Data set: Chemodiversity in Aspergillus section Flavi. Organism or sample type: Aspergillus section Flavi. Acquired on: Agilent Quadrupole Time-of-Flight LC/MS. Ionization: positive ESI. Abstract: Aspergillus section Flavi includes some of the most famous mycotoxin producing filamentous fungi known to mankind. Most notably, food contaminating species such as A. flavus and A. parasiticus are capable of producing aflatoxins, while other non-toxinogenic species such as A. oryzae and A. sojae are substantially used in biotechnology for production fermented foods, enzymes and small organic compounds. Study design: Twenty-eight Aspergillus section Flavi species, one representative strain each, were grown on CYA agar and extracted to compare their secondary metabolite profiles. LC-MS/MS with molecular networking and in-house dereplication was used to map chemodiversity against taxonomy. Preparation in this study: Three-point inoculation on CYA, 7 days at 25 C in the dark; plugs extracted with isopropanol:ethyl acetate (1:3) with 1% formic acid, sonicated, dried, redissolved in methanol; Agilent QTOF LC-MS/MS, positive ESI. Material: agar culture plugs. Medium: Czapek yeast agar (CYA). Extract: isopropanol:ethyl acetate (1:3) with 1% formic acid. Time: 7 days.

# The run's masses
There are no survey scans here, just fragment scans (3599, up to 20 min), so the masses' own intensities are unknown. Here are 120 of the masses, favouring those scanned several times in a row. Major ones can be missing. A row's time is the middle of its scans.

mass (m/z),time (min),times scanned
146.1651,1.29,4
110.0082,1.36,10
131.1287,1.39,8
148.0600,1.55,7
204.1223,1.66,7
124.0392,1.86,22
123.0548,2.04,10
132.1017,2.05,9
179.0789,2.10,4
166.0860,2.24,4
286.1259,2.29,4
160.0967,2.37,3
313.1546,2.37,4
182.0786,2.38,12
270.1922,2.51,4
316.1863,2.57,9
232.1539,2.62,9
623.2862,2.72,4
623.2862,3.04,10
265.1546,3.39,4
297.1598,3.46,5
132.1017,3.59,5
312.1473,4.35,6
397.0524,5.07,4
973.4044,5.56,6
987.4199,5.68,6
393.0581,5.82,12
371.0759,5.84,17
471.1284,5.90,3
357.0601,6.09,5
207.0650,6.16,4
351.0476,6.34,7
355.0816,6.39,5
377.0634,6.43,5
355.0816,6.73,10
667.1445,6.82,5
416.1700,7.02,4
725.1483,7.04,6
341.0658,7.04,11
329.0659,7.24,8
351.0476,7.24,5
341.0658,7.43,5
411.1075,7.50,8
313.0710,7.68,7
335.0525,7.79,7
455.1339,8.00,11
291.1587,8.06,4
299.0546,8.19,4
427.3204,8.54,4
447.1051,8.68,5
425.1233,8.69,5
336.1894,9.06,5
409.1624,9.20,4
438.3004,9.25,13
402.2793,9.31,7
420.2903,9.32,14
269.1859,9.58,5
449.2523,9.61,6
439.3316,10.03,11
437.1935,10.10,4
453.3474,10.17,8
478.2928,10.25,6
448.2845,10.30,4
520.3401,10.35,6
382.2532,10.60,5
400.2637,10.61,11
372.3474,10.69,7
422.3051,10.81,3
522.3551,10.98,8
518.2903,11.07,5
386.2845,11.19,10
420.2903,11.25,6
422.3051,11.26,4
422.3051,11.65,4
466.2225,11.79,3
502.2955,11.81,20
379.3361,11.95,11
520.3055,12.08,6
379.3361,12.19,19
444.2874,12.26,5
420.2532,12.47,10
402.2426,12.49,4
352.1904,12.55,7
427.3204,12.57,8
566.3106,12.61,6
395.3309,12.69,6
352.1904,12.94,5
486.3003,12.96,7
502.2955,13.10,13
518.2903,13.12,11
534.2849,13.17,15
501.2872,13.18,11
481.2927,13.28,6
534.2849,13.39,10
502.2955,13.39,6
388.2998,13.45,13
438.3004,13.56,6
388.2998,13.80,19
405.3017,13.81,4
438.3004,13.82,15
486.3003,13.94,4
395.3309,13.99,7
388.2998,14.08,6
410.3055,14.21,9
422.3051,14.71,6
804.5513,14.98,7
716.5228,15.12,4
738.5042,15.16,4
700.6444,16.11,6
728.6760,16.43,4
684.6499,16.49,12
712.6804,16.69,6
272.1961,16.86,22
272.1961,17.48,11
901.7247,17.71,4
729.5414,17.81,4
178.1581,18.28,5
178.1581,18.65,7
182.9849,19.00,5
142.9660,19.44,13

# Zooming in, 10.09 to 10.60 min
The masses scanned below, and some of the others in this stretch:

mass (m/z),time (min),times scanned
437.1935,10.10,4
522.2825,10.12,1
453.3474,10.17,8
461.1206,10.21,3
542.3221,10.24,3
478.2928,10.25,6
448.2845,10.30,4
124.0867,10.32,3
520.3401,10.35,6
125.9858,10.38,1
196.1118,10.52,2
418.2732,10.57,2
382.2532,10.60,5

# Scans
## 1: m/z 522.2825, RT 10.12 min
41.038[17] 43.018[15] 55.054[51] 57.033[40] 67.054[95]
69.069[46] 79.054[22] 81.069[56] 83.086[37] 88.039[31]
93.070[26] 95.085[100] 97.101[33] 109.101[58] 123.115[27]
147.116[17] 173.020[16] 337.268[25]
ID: A weak lead: LPS 18:2, C24H44NO9P, [M+H]+.
Annotated peaks:
- 41.038 C3H5+
- 43.018 C2H3O+
- 55.054 C4H7+
- 57.033 C3H5O+
- 67.054 C5H7+
- 69.069 C5H9+
- 79.054 C6H7+
- 81.069 C6H9+
- 83.086 C6H11+
- 88.039 C3H6NO2+
- 93.070 C7H9+
- 95.085 C7H11+
- 97.101 C7H13+
- 109.101 C8H13+
- 147.116 C11H15+
- 173.020 C3H10O6P+

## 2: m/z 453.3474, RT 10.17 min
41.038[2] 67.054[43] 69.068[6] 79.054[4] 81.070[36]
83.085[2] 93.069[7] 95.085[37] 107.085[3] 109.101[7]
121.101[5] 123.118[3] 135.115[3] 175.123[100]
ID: Best ion formula, uncertain: C29H45N2O2+. A better scan would help confirm this.
Annotated peaks:
- 67.054 C5H7+
- 81.070 C6H9+
- 93.069 C7H9+
- 95.085 C7H11+
- 109.101 C8H13+
- 121.101 C9H13+
- 175.123 C11H15N2+

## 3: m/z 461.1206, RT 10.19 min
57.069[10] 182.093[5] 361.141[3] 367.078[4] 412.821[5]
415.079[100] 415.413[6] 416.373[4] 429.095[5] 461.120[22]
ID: Tentatively Kotanin, COc1cc(C)c2c(OC)cc(=O)oc2c1-c1c(OC)cc(C)c2c(OC)cc(=O)oc12 or a related isomer (C24H22O8, [M+Na]+).
Structure candidates for C24H22O8 [M+Na]+, most likely first:
- Kotanin, COc1cc(C)c2c(OC)cc(=O)oc2c1-c1c(OC)cc(C)c2c(OC)cc(=O)oc12, p=45%
- not listed, p=55%
Annotated peaks:
- 57.069 C4H9+
- 415.079 C22H16NaO7+ (C2H6O lost)
- 429.095 C23H18NaO7+ (CH4O lost)
- 461.120 precursor

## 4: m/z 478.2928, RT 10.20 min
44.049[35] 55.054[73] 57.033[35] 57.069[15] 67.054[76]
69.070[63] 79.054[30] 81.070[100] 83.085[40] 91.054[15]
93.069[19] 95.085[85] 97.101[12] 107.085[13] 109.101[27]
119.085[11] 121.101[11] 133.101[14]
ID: C23H45NO7P+; most likely C23H44NO7P as [M+H]+. No structure assigned.
Annotated peaks:
- 44.049 C2H6N+
- 55.054 C4H7+
- 57.033 C3H5O+
- 57.069 C4H9+
- 67.054 C5H7+
- 69.070 C5H9+
- 79.054 C6H7+
- 81.070 C6H9+
- 83.085 C6H11+
- 91.054 C7H7+
- 93.069 C7H9+
- 95.085 C7H11+
- 97.101 C7H13+
- 107.085 C8H11+
- 109.101 C8H13+
- 119.085 C9H11+
- 121.101 C9H13+
- 133.101 C10H13+

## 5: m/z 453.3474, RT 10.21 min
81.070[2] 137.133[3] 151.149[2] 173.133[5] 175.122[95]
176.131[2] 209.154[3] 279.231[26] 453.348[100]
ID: Best ion formula, uncertain: C29H45N2O2+.
Annotated peaks:
- 173.133 C13H17+
- 175.122 C11H15N2+
- 279.231 C18H31O2+ (C11H14N2 lost)
- 453.348 precursor

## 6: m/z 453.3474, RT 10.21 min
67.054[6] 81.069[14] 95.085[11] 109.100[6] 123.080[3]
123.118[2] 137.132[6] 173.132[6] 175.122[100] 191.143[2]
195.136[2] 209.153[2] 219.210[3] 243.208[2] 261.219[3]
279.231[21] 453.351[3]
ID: Best ion formula, uncertain: C29H45N2O2+.
Annotated peaks:
- 67.054 C5H7+
- 81.069 C6H9+
- 95.085 C7H11+
- 137.132 C10H17+
- 173.132 C13H17+
- 175.122 C11H15N2+
- 279.231 C18H31O2+ (C11H14N2 lost)
- 453.351 precursor

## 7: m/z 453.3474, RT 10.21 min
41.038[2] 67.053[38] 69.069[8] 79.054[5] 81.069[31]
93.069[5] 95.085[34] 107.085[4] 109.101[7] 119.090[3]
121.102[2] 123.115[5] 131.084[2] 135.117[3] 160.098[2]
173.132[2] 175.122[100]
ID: Best ion formula, uncertain: C29H45N2O2+. A better scan would help confirm this.
Annotated peaks:
- 67.053 C5H7+
- 69.069 C5H9+
- 79.054 C6H7+
- 81.069 C6H9+
- 93.069 C7H9+
- 95.085 C7H11+
- 107.085 C8H11+
- 109.101 C8H13+
- 175.122 C11H15N2+

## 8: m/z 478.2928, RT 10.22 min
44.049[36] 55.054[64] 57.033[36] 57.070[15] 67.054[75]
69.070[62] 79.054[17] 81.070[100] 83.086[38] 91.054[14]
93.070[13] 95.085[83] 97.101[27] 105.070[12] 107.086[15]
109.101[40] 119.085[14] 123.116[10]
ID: C23H45NO7P+; most likely C23H44NO7P as [M+H]+. No structure assigned.
Annotated peaks:
- 44.049 C2H6N+
- 55.054 C4H7+
- 57.033 C3H5O+
- 57.070 C4H9+
- 67.054 C5H7+
- 69.070 C5H9+
- 79.054 C6H7+
- 81.070 C6H9+
- 83.086 C6H11+
- 91.054 C7H7+
- 93.070 C7H9+
- 95.085 C7H11+
- 97.101 C7H13+
- 105.070 C8H9+
- 107.086 C8H11+
- 109.101 C8H13+
- 119.085 C9H11+
- 123.116 C9H15+

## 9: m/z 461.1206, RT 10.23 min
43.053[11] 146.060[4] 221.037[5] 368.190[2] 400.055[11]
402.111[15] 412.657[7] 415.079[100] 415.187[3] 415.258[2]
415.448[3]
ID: [M+Na]+ of C24H22O8; best candidate, uncertain: Kotanin, COc1cc(C)c2c(OC)cc(=O)oc2c1-c1c(OC)cc(C)c2c(OC)cc(=O)oc12.
Structure candidates for C24H22O8 [M+Na]+, most likely first:
- Kotanin, COc1cc(C)c2c(OC)cc(=O)oc2c1-c1c(OC)cc(C)c2c(OC)cc(=O)oc12, p=51%
- not listed, p=49%
Annotated peaks:
- 43.053 C3H7+
- 415.079 C22H16NaO7+ (C2H6O lost)

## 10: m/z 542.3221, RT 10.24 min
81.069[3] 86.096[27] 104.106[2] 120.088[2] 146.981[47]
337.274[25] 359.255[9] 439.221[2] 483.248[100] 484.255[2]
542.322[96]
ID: C26H50NNaO7P+; most likely C26H50NO7P as [M+Na]+. No structure assigned.
Annotated peaks:
- 86.096 C5H12N+
- 146.981 C2H5NaO4P+
- 337.274 C21H37O3+
- 359.255 C21H36NaO3+ (C5H14NO4P lost)
- 483.248 C23H41NaO7P+ (C3H9N lost)
- 542.322 precursor

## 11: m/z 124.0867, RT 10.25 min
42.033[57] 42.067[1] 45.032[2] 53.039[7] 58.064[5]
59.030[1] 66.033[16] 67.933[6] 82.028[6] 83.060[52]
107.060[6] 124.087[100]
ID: The ion is C6H10N3+.
Annotated peaks:
- 42.033 C2H4N+ (C4H6N2 lost)
- 53.039 C4H5+ (C2H5N3 lost)
- 66.033 C4H4N+ (C2H6N2 lost)
- 83.060 C4H7N2+ (C2H3N lost)
- 107.060 C6H7N2+ (NH3 lost)
- 124.087 precursor

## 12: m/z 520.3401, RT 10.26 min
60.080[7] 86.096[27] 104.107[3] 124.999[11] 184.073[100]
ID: lysophosphatidylcholine; LPC 18:2; C26H50NO7P; [M+H]+.
Annotated peaks:
- 60.080 C3H10N+
- 86.096 C5H12N+
- 124.999 C2H6O4P+
- 184.073 C5H15NO4P+

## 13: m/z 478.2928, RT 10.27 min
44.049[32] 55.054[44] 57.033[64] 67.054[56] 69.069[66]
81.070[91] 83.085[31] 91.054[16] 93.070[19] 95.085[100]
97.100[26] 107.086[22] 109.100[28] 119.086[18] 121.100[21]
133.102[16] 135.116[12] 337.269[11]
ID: C23H45NO7P+; most likely C23H44NO7P as [M+H]+. No structure assigned. Class: Glycerophospholipids.
Annotated peaks:
- 44.049 C2H6N+
- 55.054 C4H7+
- 57.033 C3H5O+
- 67.054 C5H7+
- 69.069 C5H9+
- 81.070 C6H9+
- 83.085 C6H11+
- 91.054 C7H7+
- 93.070 C7H9+
- 95.085 C7H11+
- 97.100 C7H13+
- 107.086 C8H11+
- 109.100 C8H13+
- 119.086 C9H11+
- 133.102 C10H13+
- 135.116 C10H15+

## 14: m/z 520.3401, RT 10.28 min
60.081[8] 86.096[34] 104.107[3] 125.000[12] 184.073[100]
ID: Fragments are those of a lysophosphatidylcholine. Mass fits LPC 18:2, C26H50NO7P, as [M+H]+. Double-bond position and branching are not determined.
Annotated peaks:
- 60.081 C3H10N+
- 86.096 C5H12N+
- 125.000 C2H6O4P+
- 184.073 C5H15NO4P+

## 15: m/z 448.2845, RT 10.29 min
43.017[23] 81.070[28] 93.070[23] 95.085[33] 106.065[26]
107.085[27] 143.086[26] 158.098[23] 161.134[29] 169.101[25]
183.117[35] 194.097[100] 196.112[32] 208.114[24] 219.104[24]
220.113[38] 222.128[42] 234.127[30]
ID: The ion is C29H38NO3+. A better scan would help confirm this.
Annotated peaks:
- 43.017 C2H3O+
- 81.070 C6H9+
- 93.070 C7H9+
- 95.085 C7H11+
- 106.065 C7H8N+
- 107.085 C8H11+
- 169.101 C13H13+
- 183.117 C14H15+
- 194.097 C14H12N+
- 196.112 C14H14N+
- 219.104 C16H13N+•
- 222.128 C16H16N+
- 234.127 C17H16N+

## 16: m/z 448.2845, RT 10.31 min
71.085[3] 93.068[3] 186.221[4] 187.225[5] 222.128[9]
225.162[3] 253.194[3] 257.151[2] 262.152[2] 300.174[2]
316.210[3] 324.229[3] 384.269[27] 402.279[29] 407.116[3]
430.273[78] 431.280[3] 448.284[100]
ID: The ion is C29H38NO3+.
Annotated peaks:
- 186.221 C12H28N+
- 222.128 C16H16N+
- 384.269 C28H34N+ (CH2O2 + H2O lost)
- 402.279 C28H36NO+ (CH2O2 lost)
- 430.273 C29H36NO2+ (H2O lost)
- 448.284 precursor

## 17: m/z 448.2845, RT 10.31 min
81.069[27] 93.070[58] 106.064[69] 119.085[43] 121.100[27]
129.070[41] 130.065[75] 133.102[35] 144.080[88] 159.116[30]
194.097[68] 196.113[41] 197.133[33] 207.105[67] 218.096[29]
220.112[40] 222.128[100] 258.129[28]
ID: The ion is C29H38NO3+. A better scan would help confirm this.
Annotated peaks:
- 81.069 C6H9+
- 93.070 C7H9+
- 106.064 C7H8N+
- 119.085 C9H11+
- 129.070 C10H9+
- 130.065 C9H8N+
- 133.102 C10H13+
- 144.080 C10H10N+
- 159.116 C12H15+
- 194.097 C14H12N+
- 196.113 C14H14N+
- 197.133 C15H17+
- 218.096 C16H12N+
- 220.112 C16H14N+
- 222.128 C16H16N+

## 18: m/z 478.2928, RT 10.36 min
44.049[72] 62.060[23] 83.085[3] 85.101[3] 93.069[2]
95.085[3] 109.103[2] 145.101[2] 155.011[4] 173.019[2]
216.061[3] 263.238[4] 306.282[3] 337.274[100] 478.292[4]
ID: lysophosphatidylethanolamine; LPE 18:2; C23H44NO7P; [M+H]+. The chain is known only by its carbons and double bonds.
Annotated peaks:
- 44.049 C2H6N+
- 62.060 C2H8NO+
- 337.274 C21H37O3+ (C2H8NO4P lost)
- 478.292 precursor

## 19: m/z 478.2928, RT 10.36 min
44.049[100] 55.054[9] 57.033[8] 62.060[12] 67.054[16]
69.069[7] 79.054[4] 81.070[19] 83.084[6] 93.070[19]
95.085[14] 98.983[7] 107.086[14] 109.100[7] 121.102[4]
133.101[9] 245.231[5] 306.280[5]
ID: C23H45NO7P+; most likely C23H44NO7P as [M+H]+. No structure assigned.
Annotated peaks:
- 44.049 C2H6N+
- 55.054 C4H7+
- 57.033 C3H5O+
- 62.060 C2H8NO+
- 67.054 C5H7+
- 69.069 C5H9+
- 79.054 C6H7+
- 81.070 C6H9+
- 93.070 C7H9+
- 95.085 C7H11+
- 107.086 C8H11+
- 109.100 C8H13+
- 133.101 C10H13+
- 306.280 C20H36NO+ (C3H9O6P lost)

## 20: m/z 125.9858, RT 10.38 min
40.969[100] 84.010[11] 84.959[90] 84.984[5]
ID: Reads as inorganic or metal-containing ion.

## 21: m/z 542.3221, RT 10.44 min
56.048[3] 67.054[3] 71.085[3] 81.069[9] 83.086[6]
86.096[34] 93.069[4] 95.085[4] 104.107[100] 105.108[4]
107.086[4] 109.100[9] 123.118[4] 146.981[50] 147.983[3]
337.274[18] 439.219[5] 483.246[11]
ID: C26H50NNaO7P+; most likely C26H50NO7P as [M+Na]+. No structure assigned. Class: Glycerophospholipids.
Annotated peaks:
- 81.069 C6H9+
- 83.086 C6H11+
- 86.096 C5H12N+
- 93.069 C7H9+
- 104.107 C5H14NO+
- 107.086 C8H11+
- 109.100 C8H13+
- 146.981 C2H5NaO4P+
- 337.274 C21H37O3+
- 483.246 C23H41NaO7P+ (C3H9N lost)

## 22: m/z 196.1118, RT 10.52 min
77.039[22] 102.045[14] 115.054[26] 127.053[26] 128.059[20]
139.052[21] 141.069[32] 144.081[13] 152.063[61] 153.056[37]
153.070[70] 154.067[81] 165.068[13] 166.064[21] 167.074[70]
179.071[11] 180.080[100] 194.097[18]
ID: The ion is C14H14N+. A better scan would help confirm this.
Annotated peaks:
- 77.039 C6H5+ (C8H9N lost)
- 102.045 C8H6+•
- 115.054 C9H7+ (C5H7N lost)
- 127.053 C10H7+ (C4H7N lost)
- 141.069 C11H9+ (C3H5N lost)
- 144.081 C10H10N+ (C4H4 lost)
- 153.056 C11H7N+•
- 153.070 C12H9+ (C2H5N lost)
- 180.080 C13H10N+ (CH4 lost)

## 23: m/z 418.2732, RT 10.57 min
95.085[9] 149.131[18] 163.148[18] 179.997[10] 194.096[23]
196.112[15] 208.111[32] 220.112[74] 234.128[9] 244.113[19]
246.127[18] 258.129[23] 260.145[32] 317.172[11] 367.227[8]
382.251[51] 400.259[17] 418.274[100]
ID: [M+H]+ of C28H35NO2, probably Aflavazole, Cc1cc2[nH]c3ccccc3c2c2c1CCC13C(O)CCC(C)C1(C)C(O)CC(C)C23.
Structure candidates for C28H35NO2 [M+H]+, most likely first:
- Aflavazole, Cc1cc2[nH]c3ccccc3c2c2c1CCC13C(O)CCC(C)C1(C)C(O)CC(C)C23, p=71%
- not listed, p=29%
Annotated peaks:
- 95.085 C7H11+
- 149.131 C11H17+
- 163.148 C12H19+
- 194.096 C14H12N+
- 196.112 C14H14N+
- 208.111 C15H14N+
- 220.112 C16H14N+ (C12H22O2 lost)
- 234.128 C17H16N+ (C11H20O2 lost)
- 246.127 C18H16N+ (C10H20O2 lost)
- 382.251 C28H32N+ (2 H2O lost)
- 418.274 precursor

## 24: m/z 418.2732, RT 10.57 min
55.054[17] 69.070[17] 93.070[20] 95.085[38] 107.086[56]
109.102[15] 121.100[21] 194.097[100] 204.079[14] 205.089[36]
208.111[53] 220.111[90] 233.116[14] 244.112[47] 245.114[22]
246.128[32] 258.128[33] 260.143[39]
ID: Best ion formula, uncertain: C28H36NO2+.
Structure candidates for C28H35NO2 [M+H]+, most likely first:
- Aflavazole, Cc1cc2[nH]c3ccccc3c2c2c1CCC13C(O)CCC(C)C1(C)C(O)CC(C)C23, p=43%
- not listed, p=57%
Annotated peaks:
- 55.054 C4H7+
- 69.070 C5H9+
- 93.070 C7H9+
- 95.085 C7H11+
- 107.086 C8H11+
- 121.100 C9H13+
- 205.089 C15H11N+•
- 208.111 C15H14N+
- 220.111 C16H14N+ (C12H22O2 lost)
- 244.112 C18H14N+ (C10H22O2 lost)
- 260.143 C19H18N+ (C9H18O2 lost)

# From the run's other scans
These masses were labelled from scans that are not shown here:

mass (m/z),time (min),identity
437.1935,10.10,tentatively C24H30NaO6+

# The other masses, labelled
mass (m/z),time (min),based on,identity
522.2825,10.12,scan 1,"tentatively LPS 18:2, C24H44NO9P [M+H]+"
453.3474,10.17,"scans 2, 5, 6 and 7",tentatively C29H45N2O2+
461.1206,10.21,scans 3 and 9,"tentatively Kotanin or an isomer, C24H22O8 [M+Na]+"
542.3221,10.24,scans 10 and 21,probably C26H50NO7P [M+Na]+
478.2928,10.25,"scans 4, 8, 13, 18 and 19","LPE 18:2, C23H44NO7P [M+H]+"
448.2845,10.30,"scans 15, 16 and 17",probably C29H38NO3+
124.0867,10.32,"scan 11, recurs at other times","C6H10N3+ (perhaps background, or a peak's tail)"
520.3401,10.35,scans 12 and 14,"LPC 18:2, C26H50NO7P [M+H]+"
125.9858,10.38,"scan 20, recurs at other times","probably an inorganic or metal-containing ion (perhaps background, or a peak's tail)"
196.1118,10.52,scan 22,probably C14H14N+
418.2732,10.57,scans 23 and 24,"likely Aflavazole, C28H35NO2 [M+H]+"
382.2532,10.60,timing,probably [M+H-2H2O]+ of the molecule that gives 418.2732 (likely Aflavazole)

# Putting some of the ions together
- At 10.57 min, 2 masses probably come from one molecule, likely Aflavazole (C28H35NO2): 418.2732 [M+H]+ and 382.2532 [M+H-2H2O]+.